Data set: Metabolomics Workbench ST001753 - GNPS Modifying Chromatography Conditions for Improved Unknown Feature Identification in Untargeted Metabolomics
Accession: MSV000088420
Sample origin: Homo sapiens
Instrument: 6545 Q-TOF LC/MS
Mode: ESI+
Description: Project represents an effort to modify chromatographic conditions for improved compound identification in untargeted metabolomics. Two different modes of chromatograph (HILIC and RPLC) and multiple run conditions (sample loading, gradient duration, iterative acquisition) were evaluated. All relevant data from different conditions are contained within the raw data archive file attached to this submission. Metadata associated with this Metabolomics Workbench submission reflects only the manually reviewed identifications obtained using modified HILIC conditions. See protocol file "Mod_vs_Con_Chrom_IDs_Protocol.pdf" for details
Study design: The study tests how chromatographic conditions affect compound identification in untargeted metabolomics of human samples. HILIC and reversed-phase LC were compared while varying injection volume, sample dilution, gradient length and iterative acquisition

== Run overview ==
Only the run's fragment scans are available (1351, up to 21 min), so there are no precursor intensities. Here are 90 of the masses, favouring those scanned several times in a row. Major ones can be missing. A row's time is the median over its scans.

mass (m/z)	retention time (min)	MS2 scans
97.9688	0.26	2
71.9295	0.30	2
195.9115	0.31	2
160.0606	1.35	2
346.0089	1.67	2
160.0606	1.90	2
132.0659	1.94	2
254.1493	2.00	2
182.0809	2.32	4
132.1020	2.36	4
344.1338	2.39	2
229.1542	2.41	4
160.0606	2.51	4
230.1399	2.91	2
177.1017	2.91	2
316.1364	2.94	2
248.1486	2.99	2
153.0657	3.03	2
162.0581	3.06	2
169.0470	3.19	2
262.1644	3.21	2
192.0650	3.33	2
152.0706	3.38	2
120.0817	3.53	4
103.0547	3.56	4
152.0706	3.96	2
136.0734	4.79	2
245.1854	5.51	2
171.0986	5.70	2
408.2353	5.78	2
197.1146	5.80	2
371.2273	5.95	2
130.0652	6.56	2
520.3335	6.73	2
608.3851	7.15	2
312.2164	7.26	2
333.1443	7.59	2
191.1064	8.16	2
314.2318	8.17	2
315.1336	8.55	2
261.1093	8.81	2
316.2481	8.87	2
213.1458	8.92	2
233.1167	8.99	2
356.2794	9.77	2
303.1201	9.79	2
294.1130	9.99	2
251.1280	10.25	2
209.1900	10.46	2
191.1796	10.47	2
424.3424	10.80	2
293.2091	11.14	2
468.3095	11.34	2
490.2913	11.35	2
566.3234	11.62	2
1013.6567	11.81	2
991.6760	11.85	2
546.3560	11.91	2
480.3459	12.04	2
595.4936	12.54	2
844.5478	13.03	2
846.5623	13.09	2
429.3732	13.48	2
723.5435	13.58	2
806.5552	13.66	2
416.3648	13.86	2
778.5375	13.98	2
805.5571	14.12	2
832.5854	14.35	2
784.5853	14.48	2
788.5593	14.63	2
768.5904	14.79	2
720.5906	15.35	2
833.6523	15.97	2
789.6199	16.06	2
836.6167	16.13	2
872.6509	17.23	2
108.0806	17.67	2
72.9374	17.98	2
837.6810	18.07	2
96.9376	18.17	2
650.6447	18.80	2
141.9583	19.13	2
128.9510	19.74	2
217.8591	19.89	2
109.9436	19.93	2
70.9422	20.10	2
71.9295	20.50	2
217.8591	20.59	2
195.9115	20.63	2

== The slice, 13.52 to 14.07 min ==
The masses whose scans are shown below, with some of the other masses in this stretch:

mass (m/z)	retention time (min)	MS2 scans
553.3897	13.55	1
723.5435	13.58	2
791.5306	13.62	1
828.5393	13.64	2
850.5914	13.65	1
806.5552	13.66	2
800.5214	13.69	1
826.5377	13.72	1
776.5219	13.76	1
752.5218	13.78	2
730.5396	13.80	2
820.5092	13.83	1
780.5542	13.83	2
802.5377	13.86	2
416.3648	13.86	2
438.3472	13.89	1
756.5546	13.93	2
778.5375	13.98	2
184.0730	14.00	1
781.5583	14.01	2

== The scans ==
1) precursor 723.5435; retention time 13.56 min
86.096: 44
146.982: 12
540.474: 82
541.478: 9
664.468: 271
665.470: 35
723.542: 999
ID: A weak lead: SM 34:2;O2, C39H77N2O6P, [M+Na]+. Confidence 0.54.
Peaks:
86.096 C5H12N+
146.982 C2H5NaO4P+
664.468 C36H68NNaO6P+ loss of C3H9N
723.542 C39H77N2NaO6P+ (precursor)

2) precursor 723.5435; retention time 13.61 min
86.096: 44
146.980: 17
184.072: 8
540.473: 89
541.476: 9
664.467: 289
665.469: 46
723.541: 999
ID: A weak lead: SM 34:2;O2, C39H77N2O6P, [M+Na]+. Confidence 0.54.
Peaks:
86.096 C5H12N+
540.473 C34H63NNaO2+ loss of C5H14NO4P
664.467 C36H68NNaO6P+ loss of C3H9N
723.541 C39H77N2NaO6P+ (precursor)

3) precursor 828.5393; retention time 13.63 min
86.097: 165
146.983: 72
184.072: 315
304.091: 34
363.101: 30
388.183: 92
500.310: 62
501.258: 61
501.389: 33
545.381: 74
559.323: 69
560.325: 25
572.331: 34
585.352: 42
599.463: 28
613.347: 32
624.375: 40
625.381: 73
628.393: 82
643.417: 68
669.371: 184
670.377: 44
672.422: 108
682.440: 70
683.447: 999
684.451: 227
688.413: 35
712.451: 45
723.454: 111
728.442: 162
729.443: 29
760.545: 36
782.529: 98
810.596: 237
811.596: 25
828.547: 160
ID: Best ion formula, uncertain: C44H79NO11P+. Confidence 0.51.
Ranked candidates for C44H78NO11P [M+H]+:
CCCCCC=CCC1C(=CC2OC2CCCC(=O)OC(COC(=O)CCCCCCCCCCCCCCC)COP(=O)([O-])OCC[N+](C)(C)C)C(=O)CC1O (45%)
other (55%)
Peaks:
86.097 C5H12N+
146.983 C4H4O4P+
184.072 C5H15NO4P+
501.258 C25H42O8P+
559.323 C25H52O11P+
585.352 C31H54O8P+
643.417 C31H64O11P+ loss of C13H15N
672.422 C35H63NO9P+ loss of C9H16O2
712.451 C38H67NO9P+ loss of C6H12O2
728.442 C42H65O8P+•
782.529 C43H77NO9P+ loss of CH2O2
828.547 C44H79NO11P+ (precursor)

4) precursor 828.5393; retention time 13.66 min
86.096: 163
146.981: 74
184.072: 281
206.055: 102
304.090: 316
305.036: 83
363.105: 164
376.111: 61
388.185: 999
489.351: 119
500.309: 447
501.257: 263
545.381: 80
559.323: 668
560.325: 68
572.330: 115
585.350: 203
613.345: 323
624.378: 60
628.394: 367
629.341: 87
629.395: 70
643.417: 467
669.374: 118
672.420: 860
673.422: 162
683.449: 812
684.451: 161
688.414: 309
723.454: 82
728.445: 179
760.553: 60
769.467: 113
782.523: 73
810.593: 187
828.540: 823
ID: Neutral losses: C3H9N to 769.467. Fragments with one fitting formula: 86.096 C5H12N+. No confident formula. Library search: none.

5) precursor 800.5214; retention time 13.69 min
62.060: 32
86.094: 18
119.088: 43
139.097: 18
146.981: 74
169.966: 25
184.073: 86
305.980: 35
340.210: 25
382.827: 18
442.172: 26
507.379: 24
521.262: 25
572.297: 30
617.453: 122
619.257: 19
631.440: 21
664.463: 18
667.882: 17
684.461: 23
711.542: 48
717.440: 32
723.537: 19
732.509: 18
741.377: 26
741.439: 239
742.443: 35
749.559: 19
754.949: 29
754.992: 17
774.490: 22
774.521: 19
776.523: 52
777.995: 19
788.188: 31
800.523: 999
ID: Best ion formula, uncertain: C44H76NNaO8P+.

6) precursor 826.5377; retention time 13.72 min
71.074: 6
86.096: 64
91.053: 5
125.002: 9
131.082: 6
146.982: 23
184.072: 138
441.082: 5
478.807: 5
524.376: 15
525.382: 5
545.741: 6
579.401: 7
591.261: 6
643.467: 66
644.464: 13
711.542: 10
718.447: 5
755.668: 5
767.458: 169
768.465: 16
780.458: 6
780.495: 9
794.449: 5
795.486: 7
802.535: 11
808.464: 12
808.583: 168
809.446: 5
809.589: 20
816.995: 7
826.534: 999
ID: Likely the lipid PC 38:7 (C46H78NO8P, [M+Na]+). Another ion of the same compound would help confirm this. Confidence 0.76.
Peaks:
86.096 C5H12N+
146.982 C2H5NaO4P+
767.458 C43H69NaO8P+ loss of C3H9N
780.495 C44H72NNaO7P+ loss of C2H6O
826.534 C46H78NNaO8P+ (precursor)

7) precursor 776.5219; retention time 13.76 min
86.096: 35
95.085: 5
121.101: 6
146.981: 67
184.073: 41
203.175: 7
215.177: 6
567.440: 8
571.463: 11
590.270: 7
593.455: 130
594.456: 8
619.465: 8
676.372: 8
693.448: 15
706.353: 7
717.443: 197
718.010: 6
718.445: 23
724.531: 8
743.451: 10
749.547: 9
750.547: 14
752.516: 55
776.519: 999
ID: [M+Na]+ of PC 34:4, C42H76NO8P. Confidence 0.96.
Peaks:
86.096 C5H12N+
146.981 C2H5NaO4P+
567.440 C37H59O4+
717.443 C39H67NaO8P+ loss of C3H9N
776.519 C42H76NNaO8P+ (precursor)

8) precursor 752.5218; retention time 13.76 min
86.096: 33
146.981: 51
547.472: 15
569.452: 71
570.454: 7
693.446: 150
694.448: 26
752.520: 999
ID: Ion formula C40H76NNaO8P+; adduct and structure open. Confidence 0.98. Likely class: Glycerophospholipids.
Peaks:
86.096 C5H12N+
146.981 C2H5NaO4P+
547.472 C35H63O4+
693.446 C37H67NaO8P+ loss of C3H9N
752.520 C40H76NNaO8P+ (precursor)

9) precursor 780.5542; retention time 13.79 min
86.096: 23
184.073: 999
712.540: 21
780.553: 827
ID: Ion C44H79NO8P+, likely [M+H]+ of C44H78NO8P; structure open. Confidence 1.00.
Peaks:
184.073 C5H15NO4P+
780.553 C44H79NO8P+ (precursor)

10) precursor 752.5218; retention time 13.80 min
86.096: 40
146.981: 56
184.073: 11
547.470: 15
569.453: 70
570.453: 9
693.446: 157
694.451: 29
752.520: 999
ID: Ion formula C40H76NNaO8P+; adduct and structure open. Confidence 0.98. Likely class: Glycerophospholipids.
Peaks:
86.096 C5H12N+
146.981 C2H5NaO4P+
693.446 C37H67NaO8P+ loss of C3H9N
752.520 C40H76NNaO8P+ (precursor)

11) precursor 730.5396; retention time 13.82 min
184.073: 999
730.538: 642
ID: Ion C40H77NO8P+, likely [M+H]+ of C40H76NO8P; structure open. Confidence 0.86.
Peaks:
184.073 C5H15NO4P+
730.538 C40H77NO8P+ (precursor)

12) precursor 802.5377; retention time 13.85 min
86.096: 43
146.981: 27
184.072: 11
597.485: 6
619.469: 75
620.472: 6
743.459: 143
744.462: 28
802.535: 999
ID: Appears at about the same time as scan 9, and together they fit one molecule, C44H78NO8P, as [M+H]+ there and [M+Na]+ here. So this ion is probably C44H78NNaO8P+.
Peaks:
86.096 C5H12N+
146.981 C2H5NaO4P+
743.459 C41H69NaO8P+ loss of C3H9N
802.535 C44H78NNaO8P+ (precursor)

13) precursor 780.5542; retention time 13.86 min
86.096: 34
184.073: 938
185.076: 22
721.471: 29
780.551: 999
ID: Level 3: PC 36:5 | C44H78NO8P | [M+H]+.
Peaks:
184.073 C5H15NO4P+
780.551 C44H79NO8P+ (precursor)

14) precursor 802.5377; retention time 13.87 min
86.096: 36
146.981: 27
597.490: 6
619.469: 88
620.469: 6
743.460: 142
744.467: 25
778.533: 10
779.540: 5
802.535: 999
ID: Comes out with scan 13, and the two masses fit one molecule, C44H78NO8P, as [M+H]+ there and [M+Na]+ here. [M+Na]+ of PC 36:5, C44H78NO8P. Confidence 0.94.
Peaks:
86.096 C5H12N+
146.981 C2H5NaO4P+
743.460 C41H69NaO8P+ loss of C3H9N
802.535 C44H78NNaO8P+ (precursor)

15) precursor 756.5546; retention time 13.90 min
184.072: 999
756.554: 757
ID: Ion C42H79NO8P+, likely [M+H]+ of C42H78NO8P; structure open. Confidence 0.95. Likely class: Glycerophospholipids.
Peaks:
184.072 C5H15NO4P+
756.554 C42H79NO8P+ (precursor)

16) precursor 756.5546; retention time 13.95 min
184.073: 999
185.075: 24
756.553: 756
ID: Lipid: PC 34:3 (C42H78NO8P, [M+H]+).
Peaks:
184.073 C5H15NO4P+
756.553 C42H79NO8P+ (precursor)

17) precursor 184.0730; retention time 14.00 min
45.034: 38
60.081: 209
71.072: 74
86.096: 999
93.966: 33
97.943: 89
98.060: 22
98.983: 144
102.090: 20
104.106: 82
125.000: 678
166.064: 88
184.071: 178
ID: Ion formula C5H15NO4P+; adduct and structure open. May be an in-source fragment. Confidence 1.00.
Peaks:
60.081 C3H10N+ loss of C2H5O4P
86.096 C5H12N+ loss of H3PO4
98.983 H4O4P+ loss of C5H11N
125.000 C2H6O4P+ loss of C3H9N
184.071 C5H15NO4P+ (precursor)

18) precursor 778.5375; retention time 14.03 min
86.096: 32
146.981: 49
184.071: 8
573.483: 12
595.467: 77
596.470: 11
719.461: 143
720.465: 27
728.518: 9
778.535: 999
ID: Appears at about the same time as scan 16, and together they fit one molecule, C42H78NO8P, as [M+H]+ there and [M+Na]+ here. The ion is then C42H78NNaO8P+.
Peaks:
86.096 C5H12N+
146.981 C2H5NaO4P+
719.461 C39H69NaO8P+ loss of C3H9N
778.535 C42H78NNaO8P+ (precursor)

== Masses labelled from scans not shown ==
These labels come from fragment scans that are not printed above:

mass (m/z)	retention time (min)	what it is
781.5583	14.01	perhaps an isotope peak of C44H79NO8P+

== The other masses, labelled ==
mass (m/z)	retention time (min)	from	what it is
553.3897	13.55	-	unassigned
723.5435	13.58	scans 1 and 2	tentatively SM 34:2;O2, C39H77N2O6P [M+Na]+
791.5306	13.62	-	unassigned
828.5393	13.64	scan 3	tentatively C44H79NO11P+
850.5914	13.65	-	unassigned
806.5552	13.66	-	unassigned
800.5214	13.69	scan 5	tentatively C44H76NNaO8P+
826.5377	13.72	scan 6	likely PC 38:7, C46H78NO8P [M+Na]+
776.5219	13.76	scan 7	PC 34:4, C42H76NO8P [M+Na]+
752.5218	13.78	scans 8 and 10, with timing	probably [M+Na]+ of the molecule that gives 730.5396 (C40H76NO8P)
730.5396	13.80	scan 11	probably C40H76NO8P [M+H]+
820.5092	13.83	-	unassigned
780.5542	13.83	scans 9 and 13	PC 36:5, C44H78NO8P [M+H]+
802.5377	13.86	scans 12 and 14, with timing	probably [M+Na]+ of the molecule that gives 780.5542 (PC 36:5)
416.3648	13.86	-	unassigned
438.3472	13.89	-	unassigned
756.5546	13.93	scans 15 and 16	PC 34:3, C42H78NO8P [M+H]+
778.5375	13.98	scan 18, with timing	probably [M+Na]+ of the molecule that gives 756.5546 (PC 34:3)
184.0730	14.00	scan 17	C5H15NO4P+

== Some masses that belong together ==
- At 13.80 min, 2 masses probably come from one molecule, C40H76NO8P: 730.5396 [M+H]+ and 752.5218 [M+Na]+.
- At 13.83 min, 2 masses probably come from one molecule, PC 36:5 (C44H78NO8P): 780.5542 [M+H]+ and 802.5377 [M+Na]+.
- At 13.93 min, 2 masses probably come from one molecule, PC 34:3 (C42H78NO8P): 756.5546 [M+H]+ and 778.5375 [M+Na]+.